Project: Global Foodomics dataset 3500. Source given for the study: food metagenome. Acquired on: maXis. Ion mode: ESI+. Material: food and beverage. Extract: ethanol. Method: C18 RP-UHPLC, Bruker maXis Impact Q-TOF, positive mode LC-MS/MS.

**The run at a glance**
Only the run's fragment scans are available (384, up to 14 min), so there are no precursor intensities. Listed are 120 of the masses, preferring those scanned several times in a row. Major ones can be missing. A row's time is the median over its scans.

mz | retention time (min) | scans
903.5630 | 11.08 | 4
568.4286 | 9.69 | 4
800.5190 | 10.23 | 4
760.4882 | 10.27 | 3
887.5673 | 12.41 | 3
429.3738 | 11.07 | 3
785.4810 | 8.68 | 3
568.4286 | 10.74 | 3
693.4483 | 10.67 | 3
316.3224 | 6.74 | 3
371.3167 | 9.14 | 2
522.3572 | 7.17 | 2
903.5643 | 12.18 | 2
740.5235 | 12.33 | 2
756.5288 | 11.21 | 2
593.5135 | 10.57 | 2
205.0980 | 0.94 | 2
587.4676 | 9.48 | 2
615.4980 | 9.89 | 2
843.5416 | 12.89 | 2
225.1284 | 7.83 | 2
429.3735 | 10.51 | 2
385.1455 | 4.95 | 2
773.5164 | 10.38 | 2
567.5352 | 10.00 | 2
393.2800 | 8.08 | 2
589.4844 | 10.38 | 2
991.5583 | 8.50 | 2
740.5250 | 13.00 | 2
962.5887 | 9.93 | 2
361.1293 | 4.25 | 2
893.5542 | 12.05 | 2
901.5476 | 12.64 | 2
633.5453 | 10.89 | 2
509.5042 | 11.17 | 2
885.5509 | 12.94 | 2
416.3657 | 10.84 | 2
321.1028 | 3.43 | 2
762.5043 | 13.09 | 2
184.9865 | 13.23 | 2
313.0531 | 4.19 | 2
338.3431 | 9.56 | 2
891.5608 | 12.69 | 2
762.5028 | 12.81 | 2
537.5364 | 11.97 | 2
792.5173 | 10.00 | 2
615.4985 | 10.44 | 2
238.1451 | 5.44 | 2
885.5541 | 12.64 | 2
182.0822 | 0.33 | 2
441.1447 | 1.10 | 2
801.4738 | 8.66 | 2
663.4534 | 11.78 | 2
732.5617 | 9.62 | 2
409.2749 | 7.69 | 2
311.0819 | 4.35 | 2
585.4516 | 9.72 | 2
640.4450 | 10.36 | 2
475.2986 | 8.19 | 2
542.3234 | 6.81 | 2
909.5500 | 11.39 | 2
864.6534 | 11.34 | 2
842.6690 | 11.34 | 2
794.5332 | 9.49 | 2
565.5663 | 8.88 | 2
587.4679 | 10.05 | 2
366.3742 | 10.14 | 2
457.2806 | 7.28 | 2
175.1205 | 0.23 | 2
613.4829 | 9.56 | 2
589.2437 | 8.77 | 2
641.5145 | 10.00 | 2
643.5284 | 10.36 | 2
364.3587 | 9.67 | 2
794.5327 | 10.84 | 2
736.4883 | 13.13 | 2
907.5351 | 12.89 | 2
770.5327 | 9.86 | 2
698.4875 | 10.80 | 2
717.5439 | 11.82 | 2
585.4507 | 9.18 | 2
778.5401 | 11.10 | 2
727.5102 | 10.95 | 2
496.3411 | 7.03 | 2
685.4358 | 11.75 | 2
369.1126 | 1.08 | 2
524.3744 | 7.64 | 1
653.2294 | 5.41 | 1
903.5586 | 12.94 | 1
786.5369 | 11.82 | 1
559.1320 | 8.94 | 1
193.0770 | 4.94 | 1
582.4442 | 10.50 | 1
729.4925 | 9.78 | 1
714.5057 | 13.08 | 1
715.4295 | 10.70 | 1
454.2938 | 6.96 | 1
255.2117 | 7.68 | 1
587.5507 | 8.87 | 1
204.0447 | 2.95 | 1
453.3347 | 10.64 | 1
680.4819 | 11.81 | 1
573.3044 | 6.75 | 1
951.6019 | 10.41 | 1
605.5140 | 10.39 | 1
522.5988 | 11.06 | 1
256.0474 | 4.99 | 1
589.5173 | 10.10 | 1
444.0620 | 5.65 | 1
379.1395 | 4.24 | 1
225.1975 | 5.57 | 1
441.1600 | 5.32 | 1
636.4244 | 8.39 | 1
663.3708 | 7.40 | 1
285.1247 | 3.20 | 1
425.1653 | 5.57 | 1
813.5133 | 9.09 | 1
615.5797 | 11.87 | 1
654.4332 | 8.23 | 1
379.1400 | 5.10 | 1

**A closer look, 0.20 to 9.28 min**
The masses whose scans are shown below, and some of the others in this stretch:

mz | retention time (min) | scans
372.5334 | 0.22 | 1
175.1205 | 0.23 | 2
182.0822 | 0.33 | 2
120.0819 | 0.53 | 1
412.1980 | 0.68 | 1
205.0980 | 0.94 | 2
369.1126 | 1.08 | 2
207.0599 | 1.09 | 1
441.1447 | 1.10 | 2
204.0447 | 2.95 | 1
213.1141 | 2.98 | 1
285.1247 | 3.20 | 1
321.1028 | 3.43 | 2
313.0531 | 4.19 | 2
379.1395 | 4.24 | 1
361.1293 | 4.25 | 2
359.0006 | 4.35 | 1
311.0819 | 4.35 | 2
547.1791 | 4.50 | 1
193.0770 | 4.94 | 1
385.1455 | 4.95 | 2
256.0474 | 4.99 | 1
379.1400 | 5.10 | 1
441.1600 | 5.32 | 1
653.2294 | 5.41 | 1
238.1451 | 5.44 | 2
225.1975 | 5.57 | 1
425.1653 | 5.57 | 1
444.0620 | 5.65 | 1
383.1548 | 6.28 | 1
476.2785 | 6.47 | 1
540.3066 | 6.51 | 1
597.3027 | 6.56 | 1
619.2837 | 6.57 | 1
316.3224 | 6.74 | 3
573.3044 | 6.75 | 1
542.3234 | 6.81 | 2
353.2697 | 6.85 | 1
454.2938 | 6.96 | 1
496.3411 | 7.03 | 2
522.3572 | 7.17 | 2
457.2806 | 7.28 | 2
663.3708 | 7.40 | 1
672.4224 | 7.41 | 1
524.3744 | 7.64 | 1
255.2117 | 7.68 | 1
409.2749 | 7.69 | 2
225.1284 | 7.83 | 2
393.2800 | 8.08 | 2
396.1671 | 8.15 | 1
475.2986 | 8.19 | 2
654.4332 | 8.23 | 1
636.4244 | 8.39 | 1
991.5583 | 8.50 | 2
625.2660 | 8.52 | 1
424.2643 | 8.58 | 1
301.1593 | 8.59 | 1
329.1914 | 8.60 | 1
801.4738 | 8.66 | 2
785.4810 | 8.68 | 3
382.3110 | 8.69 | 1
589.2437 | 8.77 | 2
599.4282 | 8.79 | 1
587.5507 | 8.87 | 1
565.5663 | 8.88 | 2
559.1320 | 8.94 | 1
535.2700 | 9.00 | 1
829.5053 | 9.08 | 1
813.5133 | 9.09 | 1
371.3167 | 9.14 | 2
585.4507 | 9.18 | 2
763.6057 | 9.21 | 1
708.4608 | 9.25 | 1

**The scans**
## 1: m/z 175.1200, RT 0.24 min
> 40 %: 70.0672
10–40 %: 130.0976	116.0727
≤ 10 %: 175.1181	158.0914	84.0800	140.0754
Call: Composition C6H15N4O2+; not identified further. A better scan would help confirm this. Some main peaks are unassigned, so the spectrum may be mixed.

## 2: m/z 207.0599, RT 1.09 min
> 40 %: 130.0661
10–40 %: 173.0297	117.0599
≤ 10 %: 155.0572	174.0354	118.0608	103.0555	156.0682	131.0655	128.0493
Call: Likely formula C10H10N2OS ([M+H]+, ion C10H11N2OS+). Class: Indoles and derivatives.
Structure candidates for C10H10N2OS [M+H]+, most likely first:
- N-hydroxy-2-(1H-indol-3-yl)ethanethioamide, ON=C(S)Cc1c[nH]c2ccccc12: 0.41
- something else: 0.59
Annotated peaks:
- 103.0555 C8H7+
- 130.0661 C9H8N+ loss of CH3NOS
- 173.0297 C10H7NS+•

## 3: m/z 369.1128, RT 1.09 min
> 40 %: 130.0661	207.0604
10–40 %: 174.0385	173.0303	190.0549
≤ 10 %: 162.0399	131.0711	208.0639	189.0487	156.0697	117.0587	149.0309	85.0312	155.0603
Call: [M+H]+ of C16H20N2O6S, probably 3-Indolylmethyldesulfoglucosinolate, OCC1OC(SC(Cc2c[nH]c3ccccc23)=NO)C(O)C(O)C1O.
Structure candidates for C16H20N2O6S [M+H]+, most likely first:
- 3-Indolylmethyldesulfoglucosinolate, OCC1OC(SC(Cc2c[nH]c3ccccc23)=NO)C(O)C(O)C1O: 0.77
- something else: 0.23
Annotated peaks:
- 130.0661 C9H8N+ indolylmethyl (quinolinium)
- 162.0399 C5H8NO5+
- 173.0303 C10H7NS+•
- 174.0385 C10H8NS+
- 189.0487 C10H9N2S+
- 190.0549 C7H12NO3S+
- 207.0604 C10H11N2OS+ (*SC(Cc1c[nH]c2ccccc12)=NO)

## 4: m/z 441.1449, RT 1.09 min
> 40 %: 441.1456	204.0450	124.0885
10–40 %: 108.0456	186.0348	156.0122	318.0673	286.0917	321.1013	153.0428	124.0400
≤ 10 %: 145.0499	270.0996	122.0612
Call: [M+H]+ of C18H24N4O7S, probably Cc1cc(C)nc(NS(=O)(=O)c2ccc(NC3OC(CO)C(O)C(O)C3O)cc2)n1. Class: Benzene and substituted derivatives.
Structure candidates for C18H24N4O7S [M+H]+, most likely first:
- Cc1cc(C)nc(NS(=O)(=O)c2ccc(NC3OC(CO)C(O)C(O)C3O)cc2)n1: 0.75
- something else: 0.25
Annotated peaks:
- 108.0456 C6H6NO+
- 122.0612 C7H8NO+
- 124.0400 C6H6NO2+
- 124.0885 C6H10N3+ (*Nc1nc(C)cc(C)n1)
- 145.0499 C6H9O4+
- 156.0122 C6H6NO2S+
- 270.0996 C12H16NO6+
- 286.0917 C16H16NO2S+
- 318.0673 C12H16NO7S+ (*S(=O)(=O)c1ccc(NC2OC(CO)C(O)C(O)C2O)cc1)
- 441.1456 C18H25N4O7S+ precursor

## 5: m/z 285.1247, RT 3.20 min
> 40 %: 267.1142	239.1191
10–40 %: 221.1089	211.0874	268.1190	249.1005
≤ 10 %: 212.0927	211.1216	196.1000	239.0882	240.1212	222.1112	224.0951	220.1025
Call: Composition C16H17N2O3+; not identified further.
Annotated peaks:
- 211.0874 C13H11N2O+ loss of C3H6O2
- 221.1089 C15H13N2+ loss of CH2O2 + H2O
- 239.1191 C15H15N2O+ loss of CH2O2
- 267.1142 C16H15N2O2+ loss of H2O

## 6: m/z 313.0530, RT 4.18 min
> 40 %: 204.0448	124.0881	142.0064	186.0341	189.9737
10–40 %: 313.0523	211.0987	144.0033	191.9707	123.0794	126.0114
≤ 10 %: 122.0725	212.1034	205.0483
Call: Composition C12H14ClN4O2S+; not identified further. Class: Benzene and substituted derivatives.
Annotated peaks:
- 122.0725 C6H8N3+
- 123.0794 C6H9N3+•
- 124.0881 C6H10N3+
- 126.0114 C6H5ClN+
- 142.0064 C6H5ClNO+
- 189.9737 C6H5ClNO2S+
- 211.0987 C12H11N4+
- 313.0523 C12H14ClN4O2S+ precursor

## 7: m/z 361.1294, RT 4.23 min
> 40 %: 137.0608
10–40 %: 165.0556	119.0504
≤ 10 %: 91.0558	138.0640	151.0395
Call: Composition C19H21O7+; not identified further.
Annotated peaks:
- 91.0558 C7H7+
- 119.0504 C8H7O+
- 137.0608 C8H9O2+
- 151.0395 C8H7O3+
- 165.0556 C9H9O3+

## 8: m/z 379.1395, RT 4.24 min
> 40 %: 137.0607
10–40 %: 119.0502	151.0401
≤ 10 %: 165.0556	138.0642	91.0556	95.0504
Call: Likely formula C19H22O8 ([M+H]+, ion C19H23O8+). Class: Phenols.
Annotated peaks:
- 91.0556 C7H7+
- 119.0502 C8H7O+
- 137.0607 C8H9O2+
- 151.0401 C8H7O3+
- 165.0556 C9H9O3+

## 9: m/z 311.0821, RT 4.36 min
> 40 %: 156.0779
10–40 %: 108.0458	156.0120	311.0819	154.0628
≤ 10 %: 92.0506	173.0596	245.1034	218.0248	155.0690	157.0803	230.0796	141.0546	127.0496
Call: [M+H]+ of C12H14N4O4S, probably Sulfadimethoxine, COc1cc(NS(=O)(=O)c2ccc(N)cc2)nc(OC)n1. Class: Benzene and substituted derivatives.
Structure candidates for C12H14N4O4S [M+H]+, most likely first:
- Sulfadimethoxine, COc1cc(NS(=O)(=O)c2ccc(N)cc2)nc(OC)n1: 0.78
- sulphamoprine, COc1cc(OC)nc(NS(=O)(=O)c2ccc(N)cc2)n1: 0.09
- Sulfadoxine, COc1ncnc(NS(=O)(=O)c2ccc(N)cc2)c1OC: 0.05
- something else: 0.08
Annotated peaks:
- 92.0506 C6H6N+ (*c1ccc(N)cc1)
- 108.0458 C6H6NO+
- 154.0628 C6H8N3O2+ (*Nc1cc(OC)nc(OC)n1)
- 156.0120 C6H6NO2S+ (*S(=O)(=O)c1ccc(N)cc1)
- 156.0779 C6H10N3O2+ (*Nc1cc(OC)nc(OC)n1)
- 218.0248 C6H8N3O4S+ (*S(=O)(=O)Nc1cc(OC)nc(OC)n1)
- 311.0819 C12H15N4O4S+ precursor

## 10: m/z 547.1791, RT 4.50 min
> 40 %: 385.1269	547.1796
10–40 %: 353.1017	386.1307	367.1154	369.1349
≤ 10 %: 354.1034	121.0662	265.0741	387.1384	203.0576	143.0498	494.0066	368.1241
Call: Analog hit: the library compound | COC(=O)C1=COC(OC2OC(CO)C(O)C(O)C2O)C(=CCOC(=O)C=Cc2ccccc2)C1CC(=O)OCCc1ccc(O)cc1 | [M+Na]+ | delta -146.0368 | -C9H6O2. (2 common, 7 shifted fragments) So [M+Na]+ of C25H32O12. Treat the relationship as a lead only.
Annotated peaks:
- 121.0662 C8H9O+
- 143.0498 C10H7O+
- 265.0741 C13H13O6+
- 353.1017 C18H18NaO6+
- 385.1269 C19H22NaO7+
- 547.1796 C25H32NaO12+ precursor

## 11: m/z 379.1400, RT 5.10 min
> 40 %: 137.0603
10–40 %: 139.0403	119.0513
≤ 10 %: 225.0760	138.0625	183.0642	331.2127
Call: Likely formula C19H22O8 ([M+H]+, ion C19H23O8+). Class: Phenols.
Annotated peaks:
- 137.0603 C8H9O2+
- 139.0403 C7H7O3+

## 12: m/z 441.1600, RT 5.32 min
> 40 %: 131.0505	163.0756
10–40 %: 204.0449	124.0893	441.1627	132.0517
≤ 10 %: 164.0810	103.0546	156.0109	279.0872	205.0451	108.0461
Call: Likely formula C22H24N4O4S ([M+H]+, ion C22H25N4O4S+). Class: Benzene and substituted derivatives.
Structure candidates for C22H24N4O4S [M+H]+, most likely first:
- COc1cc(C=CCNc2ccc(S(=O)(=O)Nc3nc(C)cc(C)n3)cc2)ccc1O (in silico): 0.21
- something else: 0.79
Annotated peaks:
- 103.0546 C8H7+
- 131.0505 C9H7O+
- 441.1627 C22H25N4O4S+ precursor

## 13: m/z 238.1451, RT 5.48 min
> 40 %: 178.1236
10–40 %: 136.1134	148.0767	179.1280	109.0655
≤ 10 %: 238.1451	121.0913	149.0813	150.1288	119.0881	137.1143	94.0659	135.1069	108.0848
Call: Likely formula C13H19NO3 ([M+H]+, ion C13H20NO3+).
Annotated peaks:
- 109.0655 C7H9O+
- 136.1134 C9H14N+
- 148.0767 C9H10NO+ loss of C4H10O2
- 150.1288 C10H16N+ loss of C3H4O3
- 178.1236 C11H16NO+ loss of C2H4O2
- 238.1451 C13H20NO3+ precursor

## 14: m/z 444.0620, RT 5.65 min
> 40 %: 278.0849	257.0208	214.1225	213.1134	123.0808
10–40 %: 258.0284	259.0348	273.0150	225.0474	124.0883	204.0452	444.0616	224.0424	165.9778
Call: Likely formula C19H17N5O2S3 ([M+H]+, ion C19H18N5O2S3+). Class: Benzene and substituted derivatives.
Structure candidates for C19H17N5O2S3 [M+H]+, most likely first:
- Cc1cc(C)nc(NS(=O)(=O)c2ccc(NSc3nc4ccccc4s3)cc2)n1 (in silico): 0.14
- something else: 0.86
Annotated peaks:
- 123.0808 C8H11O+
- 124.0883 C6H10N3+
- 214.1225 C12H14N4+•
- 278.0849 C12H14N4O2S+•
- 444.0616 C19H18N5O2S3+ precursor

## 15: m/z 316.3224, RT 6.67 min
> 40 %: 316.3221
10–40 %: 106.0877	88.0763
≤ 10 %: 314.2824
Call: Composition C19H42NO2+; not identified further.
Annotated peaks:
- 88.0763 C4H10NO+
- 106.0877 C4H12NO2+
- 316.3221 C19H42NO2+ precursor

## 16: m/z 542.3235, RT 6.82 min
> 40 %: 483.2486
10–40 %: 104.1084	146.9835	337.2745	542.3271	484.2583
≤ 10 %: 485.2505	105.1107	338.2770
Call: Composition C26H50NNaO7P+; not identified further.

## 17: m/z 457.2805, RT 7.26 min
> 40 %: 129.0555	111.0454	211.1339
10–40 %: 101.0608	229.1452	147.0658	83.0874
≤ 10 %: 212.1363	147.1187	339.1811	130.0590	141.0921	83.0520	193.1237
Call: Best ion formula, uncertain: C24H41O8+.
Annotated peaks:
- 101.0608 C5H9O2+
- 111.0454 C6H7O2+
- 129.0555 C6H9O3+
- 141.0921 C8H13O2+
- 147.0658 C6H11O4+
- 147.1187 C11H15+
- 193.1237 C12H17O2+
- 211.1339 C12H19O3+
- 229.1452 C12H21O4+
- 339.1811 C18H27O6+

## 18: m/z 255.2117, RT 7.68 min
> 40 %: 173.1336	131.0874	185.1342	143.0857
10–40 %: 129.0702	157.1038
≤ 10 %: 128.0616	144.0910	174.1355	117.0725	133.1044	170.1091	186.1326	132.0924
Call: Composition C19H27+; not identified further.
Structure candidates, most likely first:
- 18-Norabieta-8,11,13-trien-4-ol, CC(C)c1ccc2c(c1)CCC1C(C)(O)CCCC21C as [M+H-H2O]+: 0.31
- CC1=CCCC2(C)c3ccc(C(C)C)cc3CCC12 as [M+H]+ (in silico): 0.06
- CC1=CCC2(C)c3ccc(C(C)C)cc3CCC2C1 as [M+H]+: 0.04
- something else: 0.59
Annotated peaks:
- 129.0702 C10H9+
- 131.0874 C10H11+
- 143.0857 C11H11+
- 173.1336 C13H17+ loss of C6H10
- 185.1342 C14H17+ loss of C5H10

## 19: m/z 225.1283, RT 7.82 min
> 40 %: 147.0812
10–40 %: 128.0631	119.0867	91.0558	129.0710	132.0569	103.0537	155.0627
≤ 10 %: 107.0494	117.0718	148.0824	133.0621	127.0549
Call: Composition C16H17O+; not identified further.
Annotated peaks:
- 91.0558 C7H7+
- 107.0494 C7H7O+
- 119.0867 C9H11+
- 127.0549 C10H7+ loss of C6H10O
- 128.0631 C10H8+•
- 129.0710 C10H9+ loss of C6H8O
- 147.0812 C10H11O+ loss of C6H6

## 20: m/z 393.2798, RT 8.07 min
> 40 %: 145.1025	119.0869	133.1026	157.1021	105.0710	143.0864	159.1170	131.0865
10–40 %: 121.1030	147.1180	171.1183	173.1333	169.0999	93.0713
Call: Likely formula C27H36O2 ([M+H]+, ion C27H37O2+). Class: Prenol lipids.
Structure candidates for C27H36O2 [M+H]+, most likely first:
- 3-hydroxy-10'-apo-alpha-carotenal, CC(C=CC=O)=CC=CC=C(C)C=CC=C(C)C=CC1C(C)=CC(O)CC1(C)C: 0.37
- something else: 0.63
Annotated peaks:
- 93.0713 C7H9+
- 105.0710 C8H9+
- 119.0869 C9H11+
- 121.1030 C9H13+
- 131.0865 C10H11+
- 133.1026 C10H13+
- 143.0864 C11H11+
- 145.1025 C11H13+
- 147.1180 C11H15+
- 157.1021 C12H13+
- 171.1183 C13H15+
- 173.1333 C13H17+

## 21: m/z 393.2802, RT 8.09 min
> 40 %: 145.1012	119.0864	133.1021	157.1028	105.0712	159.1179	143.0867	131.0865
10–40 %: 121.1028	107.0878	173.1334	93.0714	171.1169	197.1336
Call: Likely formula C27H36O2 ([M+H]+, ion C27H37O2+). Class: Prenol lipids.
Structure candidates for C27H36O2 [M+H]+, most likely first:
- 3-hydroxy-10'-apo-alpha-carotenal, CC(C=CC=O)=CC=CC=C(C)C=CC=C(C)C=CC1C(C)=CC(O)CC1(C)C: 0.37
- something else: 0.63
Annotated peaks:
- 93.0714 C7H9+
- 105.0712 C8H9+
- 119.0864 C9H11+
- 121.1028 C9H13+
- 131.0865 C10H11+
- 133.1021 C10H13+
- 143.0867 C11H11+
- 157.1028 C12H13+
- 159.1179 C12H15+
- 173.1334 C13H17+
- 197.1336 C15H17+

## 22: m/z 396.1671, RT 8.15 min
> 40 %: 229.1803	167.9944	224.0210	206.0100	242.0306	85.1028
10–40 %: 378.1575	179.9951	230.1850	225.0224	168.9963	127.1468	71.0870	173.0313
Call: Likely formula C20H29NO3S2 ([M+H]+, ion C20H30NO3S2+). Class: Benzothiazoles.
Structure candidates for C20H29NO3S2 [M+H]+, most likely first:
- CCCCCCCCCC(=O)OCC(O)CSc1nc2ccccc2s1 (in silico): 0.19
- something else: 0.81
Annotated peaks:
- 71.0870 C5H11+
- 85.1028 C6H13+
- 167.9944 C7H6NS2+
- 173.0313 C10H7NS+•
- 179.9951 C8H6NS2+
- 206.0100 C10H8NS2+
- 224.0210 C10H10NOS2+
- 229.1803 C13H25O3+
- 378.1575 C20H28NO2S2+ loss of H2O

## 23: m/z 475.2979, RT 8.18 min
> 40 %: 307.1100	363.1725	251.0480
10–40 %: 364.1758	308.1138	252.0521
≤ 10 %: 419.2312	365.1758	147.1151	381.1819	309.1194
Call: Likely formula C28H43O4P ([M+H]+, ion C28H44O4P+). Class: Organic phosphoric acids and derivatives.
Annotated peaks:
- 251.0480 C12H12O4P+
- 307.1100 C16H20O4P+
- 363.1725 C20H28O4P+

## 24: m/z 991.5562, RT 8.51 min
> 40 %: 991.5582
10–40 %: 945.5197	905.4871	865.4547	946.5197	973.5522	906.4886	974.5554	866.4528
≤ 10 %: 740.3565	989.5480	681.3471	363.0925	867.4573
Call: Mass differences fit H2O to 973.5522, C2H6O to 945.5197.

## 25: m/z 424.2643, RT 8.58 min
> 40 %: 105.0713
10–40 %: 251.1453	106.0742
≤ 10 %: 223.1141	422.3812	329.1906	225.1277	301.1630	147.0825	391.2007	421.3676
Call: Composition C30H34NO+; not identified further.
Structure candidates for C30H30O [M+NH4]+, most likely first:
- 2,4,5-tris(1-phenylethyl)phenol, CC(c1ccccc1)c1cc(C(C)c2ccccc2)c(C(C)c2ccccc2)cc1O: 0.23
- 2,3,6-tris(1-phenylethyl)phenol, CC(c1ccccc1)c1ccc(C(C)c2ccccc2)c(C(C)c2ccccc2)c1O: 0.14
- 2,4,6-tris(1-phenylethyl)phenol, CC(c1ccccc1)c1cc(C(C)c2ccccc2)c(O)c(C(C)c2ccccc2)c1: 0.08
- 2,3,5-tris(1-phenylethyl)phenol, CC(c1ccccc1)c1cc(O)c(C(C)c2ccccc2)c(C(C)c2ccccc2)c1: 0.05
- 3,4,5-tris(1-phenylethyl)phenol, CC(c1ccccc1)c1cc(O)cc(C(C)c2ccccc2)c1C(C)c1ccccc1: 0.04
- something else: 0.46
Annotated peaks:
- 105.0713 C8H9+
- 147.0825 C10H11O+
- 223.1141 C16H15O+
- 225.1277 C16H17O+
- 251.1453 C18H19O+
- 329.1906 C24H25O+ loss of C6H9N

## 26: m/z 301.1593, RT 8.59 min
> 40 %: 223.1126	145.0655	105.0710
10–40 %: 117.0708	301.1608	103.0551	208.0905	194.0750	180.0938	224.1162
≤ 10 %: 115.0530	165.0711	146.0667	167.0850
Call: Best ion formula, uncertain: C22H21O+.
Annotated peaks:
- 103.0551 C8H7+
- 105.0710 C8H9+
- 117.0708 C9H9+
- 145.0655 C10H9O+
- 165.0711 C13H9+
- 180.0938 C14H12+•
- 194.0750 C14H10O+•
- 208.0905 C15H12O+•
- 223.1126 C16H15O+ loss of C6H6
- 301.1608 C22H21O+ precursor

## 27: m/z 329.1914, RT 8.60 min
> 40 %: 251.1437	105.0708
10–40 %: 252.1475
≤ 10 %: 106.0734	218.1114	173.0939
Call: The ion is best explained as C24H25O+.
Annotated peaks:
- 105.0708 C8H9+
- 251.1437 C18H19O+ loss of C6H6

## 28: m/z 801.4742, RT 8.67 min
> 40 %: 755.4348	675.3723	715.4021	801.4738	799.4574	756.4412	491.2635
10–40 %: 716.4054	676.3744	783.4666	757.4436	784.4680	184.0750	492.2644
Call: Mass differences fit H2O to 783.4666, C2H6O to 755.4348.

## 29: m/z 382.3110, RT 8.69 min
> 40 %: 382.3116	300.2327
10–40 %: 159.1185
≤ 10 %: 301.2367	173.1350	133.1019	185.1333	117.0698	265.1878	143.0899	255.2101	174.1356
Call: Likely formula C26H39NO ([M+H]+, ion C26H40NO+). Class: Prenol lipids.
Structure candidates for C26H39NO [M+H]+, most likely first:
- CC(C)c1ccc2c(c1)CCC1C(C)(C(=O)NC3CCCCC3)CCCC21C: 0.48
- C=C1CC23CCC4C(C)(C(=O)NC5CCCCC5)CCCC4(C)C2=CCC1C3: 0.12
- something else: 0.40
Annotated peaks:
- 117.0698 C9H9+
- 133.1019 C10H13+
- 159.1185 C12H15+
- 185.1333 C14H17+
- 300.2327 C20H30NO+ loss of C6H10
- 382.3116 C26H40NO+ precursor

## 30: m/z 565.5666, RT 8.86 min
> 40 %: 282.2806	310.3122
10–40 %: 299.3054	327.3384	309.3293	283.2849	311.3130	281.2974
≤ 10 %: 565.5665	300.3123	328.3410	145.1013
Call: [M+H]+ of C36H72N2O2; a weak lead is N-[2-(hexadecanoylamino)ethyl]octadecanamide, CCCCCCCCCCCCCCCCCC(=O)NCCNC(=O)CCCCCCCCCCCCCCC or something close to it. Class: Fatty Acyls.
Structure candidates for C36H72N2O2 [M+H]+, most likely first:
- N-[2-(hexadecanoylamino)ethyl]octadecanamide, CCCCCCCCCCCCCCCCCC(=O)NCCNC(=O)CCCCCCCCCCCCCCC: 0.43
- something else: 0.57
Annotated peaks:
- 145.1013 C11H13+
- 281.2974 C18H37N2+
- 282.2806 C18H36NO+
- 309.3293 C20H41N2+
- 310.3122 C20H40NO+
- 327.3384 C20H43N2O+
- 565.5665 C36H73N2O2+ precursor

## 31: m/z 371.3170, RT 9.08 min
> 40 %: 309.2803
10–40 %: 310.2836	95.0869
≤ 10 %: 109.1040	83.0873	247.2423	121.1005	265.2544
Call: [M+H]+ of C22H42O4; a weak lead is 2-(2-hydroxyethoxy)ethyl (Z)-octadec-9-enoate, CCCCCCCCC=CCCCCCCCC(=O)OCCOCCO or something close to it. Class: Fatty Acyls.
Annotated peaks:
- 95.0869 C7H11+
- 265.2544 C18H33O+
- 309.2803 C20H37O2+ loss of C2H6O2

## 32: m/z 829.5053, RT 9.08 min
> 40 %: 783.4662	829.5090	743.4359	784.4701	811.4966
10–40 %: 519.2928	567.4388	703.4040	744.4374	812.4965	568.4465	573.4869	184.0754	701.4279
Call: Mass differences fit H2O to 811.4966, C2H6O to 783.4662.

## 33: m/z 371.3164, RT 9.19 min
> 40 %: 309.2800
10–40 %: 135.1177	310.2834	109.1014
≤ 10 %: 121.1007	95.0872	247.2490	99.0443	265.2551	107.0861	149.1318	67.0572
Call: [M+H]+ of C22H42O4; a weak lead is 2-(2-hydroxyethoxy)ethyl (Z)-octadec-9-enoate, CCCCCCCCC=CCCCCCCCC(=O)OCCOCCO or something close to it. Class: Fatty Acyls.
Annotated peaks:
- 95.0872 C7H11+
- 99.0443 C5H7O2+
- 107.0861 C8H11+
- 109.1014 C8H13+
- 135.1177 C10H15+
- 265.2551 C18H33O+
- 309.2800 C20H37O2+ loss of C2H6O2

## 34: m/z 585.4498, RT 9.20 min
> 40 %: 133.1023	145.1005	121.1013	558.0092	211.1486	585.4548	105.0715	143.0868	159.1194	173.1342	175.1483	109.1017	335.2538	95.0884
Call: Composition C37H61O5+; not identified further. A better scan would help confirm this.

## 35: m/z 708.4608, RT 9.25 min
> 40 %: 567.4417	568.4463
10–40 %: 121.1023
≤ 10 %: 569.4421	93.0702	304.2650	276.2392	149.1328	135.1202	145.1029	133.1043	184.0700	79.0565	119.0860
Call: Level 3: PE 34:6 | C39H66NO8P | [M+H]+. Sum composition; the individual chains are not resolved.
Annotated peaks:
- 93.0702 C7H9+
- 121.1023 C9H13+
- 145.1029 C11H13+
- 149.1328 C11H17+
- 304.2650 C20H34NO+

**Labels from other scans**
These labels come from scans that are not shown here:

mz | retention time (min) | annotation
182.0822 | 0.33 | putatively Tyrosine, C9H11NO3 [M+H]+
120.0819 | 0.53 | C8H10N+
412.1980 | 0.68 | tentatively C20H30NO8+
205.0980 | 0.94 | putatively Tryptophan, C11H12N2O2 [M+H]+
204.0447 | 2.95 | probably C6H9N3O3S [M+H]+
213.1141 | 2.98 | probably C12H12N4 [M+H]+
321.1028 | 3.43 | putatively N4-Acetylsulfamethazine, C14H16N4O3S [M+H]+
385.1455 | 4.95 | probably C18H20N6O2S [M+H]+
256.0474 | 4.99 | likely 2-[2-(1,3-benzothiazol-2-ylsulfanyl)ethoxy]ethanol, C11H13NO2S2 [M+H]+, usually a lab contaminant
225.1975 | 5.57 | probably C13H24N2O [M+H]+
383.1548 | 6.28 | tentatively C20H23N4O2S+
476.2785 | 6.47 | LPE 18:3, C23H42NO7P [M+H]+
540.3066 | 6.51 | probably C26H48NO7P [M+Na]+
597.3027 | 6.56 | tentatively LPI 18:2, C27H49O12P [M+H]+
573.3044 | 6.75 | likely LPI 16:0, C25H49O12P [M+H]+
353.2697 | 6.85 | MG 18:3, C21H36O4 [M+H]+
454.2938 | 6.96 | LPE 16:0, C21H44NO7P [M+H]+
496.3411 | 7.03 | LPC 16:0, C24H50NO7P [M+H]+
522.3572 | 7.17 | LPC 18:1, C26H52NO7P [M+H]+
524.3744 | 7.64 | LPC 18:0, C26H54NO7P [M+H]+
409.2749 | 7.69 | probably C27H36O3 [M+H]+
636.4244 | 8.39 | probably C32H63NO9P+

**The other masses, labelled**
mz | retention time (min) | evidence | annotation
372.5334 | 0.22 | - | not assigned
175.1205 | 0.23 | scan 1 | probably C6H15N4O2+ (the spectrum may be mixed)
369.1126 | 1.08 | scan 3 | likely 3-Indolylmethyldesulfoglucosinolate, C16H20N2O6S [M+H]+
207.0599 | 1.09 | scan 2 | probably C10H10N2OS [M+H]+
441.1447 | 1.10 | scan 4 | likely Cc1cc(C)nc(NS(=O)(=O)c2ccc(NC3OC(CO)C(O)C(O)C3O)cc2)n1, C18H24N4O7S [M+H]+
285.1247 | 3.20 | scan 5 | C16H17N2O3+
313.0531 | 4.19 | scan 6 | C12H14ClN4O2S+
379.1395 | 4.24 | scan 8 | probably C19H22O8 [M+H]+
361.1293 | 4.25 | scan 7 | C19H21O7+
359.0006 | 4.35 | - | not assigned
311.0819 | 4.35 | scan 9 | likely Sulfadimethoxine, C12H14N4O4S [M+H]+, often an added standard
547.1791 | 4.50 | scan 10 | probably C25H32O12 [M+Na]+
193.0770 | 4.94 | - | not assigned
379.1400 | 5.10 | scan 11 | probably C19H22O8 [M+H]+
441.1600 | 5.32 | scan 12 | probably C22H24N4O4S [M+H]+
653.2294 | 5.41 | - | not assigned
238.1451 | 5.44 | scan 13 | probably C13H19NO3 [M+H]+
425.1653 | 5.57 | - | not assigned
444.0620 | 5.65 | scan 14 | probably C19H17N5O2S3 [M+H]+
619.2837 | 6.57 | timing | probably [M+Na]+ of the molecule that gives 597.3027 (tentatively LPI 18:2)
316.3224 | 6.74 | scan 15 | C19H42NO2+
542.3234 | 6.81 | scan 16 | probably C26H50NNaO7P+
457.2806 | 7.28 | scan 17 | tentatively C24H41O8+
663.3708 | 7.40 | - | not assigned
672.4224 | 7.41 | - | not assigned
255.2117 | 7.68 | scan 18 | C19H27+
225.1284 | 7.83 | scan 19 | C16H17O+
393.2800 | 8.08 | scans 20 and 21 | probably C27H36O2 [M+H]+
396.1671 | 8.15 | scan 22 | probably C20H29NO3S2 [M+H]+
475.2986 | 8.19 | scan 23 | probably C28H43O4P [M+H]+
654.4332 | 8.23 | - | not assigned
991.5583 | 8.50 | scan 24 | not assigned
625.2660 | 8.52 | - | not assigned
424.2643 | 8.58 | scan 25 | C30H34NO+
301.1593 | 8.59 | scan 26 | tentatively C22H21O+
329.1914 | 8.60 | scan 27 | C24H25O+
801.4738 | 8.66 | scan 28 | not assigned
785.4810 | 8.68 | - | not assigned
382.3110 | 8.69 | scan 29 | probably C26H39NO [M+H]+
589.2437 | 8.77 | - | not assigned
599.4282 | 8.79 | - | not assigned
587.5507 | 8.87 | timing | probably [M+Na]+ of the molecule that gives 565.5663 (tentatively N-[2-(hexadecanoylamino)ethyl]octadecanamide or an isomer), usually a lab contaminant
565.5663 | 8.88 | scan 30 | tentatively N-[2-(hexadecanoylamino)ethyl]octadecanamide or an isomer, C36H72N2O2 [M+H]+, usually a lab contaminant
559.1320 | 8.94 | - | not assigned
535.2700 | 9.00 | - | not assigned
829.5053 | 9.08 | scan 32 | not assigned
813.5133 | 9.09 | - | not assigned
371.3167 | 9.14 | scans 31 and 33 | tentatively 2-(2-hydroxyethoxy)ethyl (Z)-octadec-9-enoate or an isomer, C22H42O4 [M+H]+, usually a lab contaminant
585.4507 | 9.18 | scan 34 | probably C37H61O5+
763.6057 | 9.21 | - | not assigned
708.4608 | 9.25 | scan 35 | PE 34:6, C39H66NO8P [M+H]+

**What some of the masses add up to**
- At 6.56 min, 2 masses probably come from one molecule, tentatively LPI 18:2 (C27H49O12P): 597.3027 [M+H]+ and 619.2837 [M+Na]+.
- At 8.88 min, 2 masses probably come from one molecule, tentatively N-[2-(hexadecanoylamino)ethyl]octadecanamide or an isomer (C36H72N2O2), usually a lab contaminant: 565.5663 [M+H]+ and 587.5507 [M+Na]+.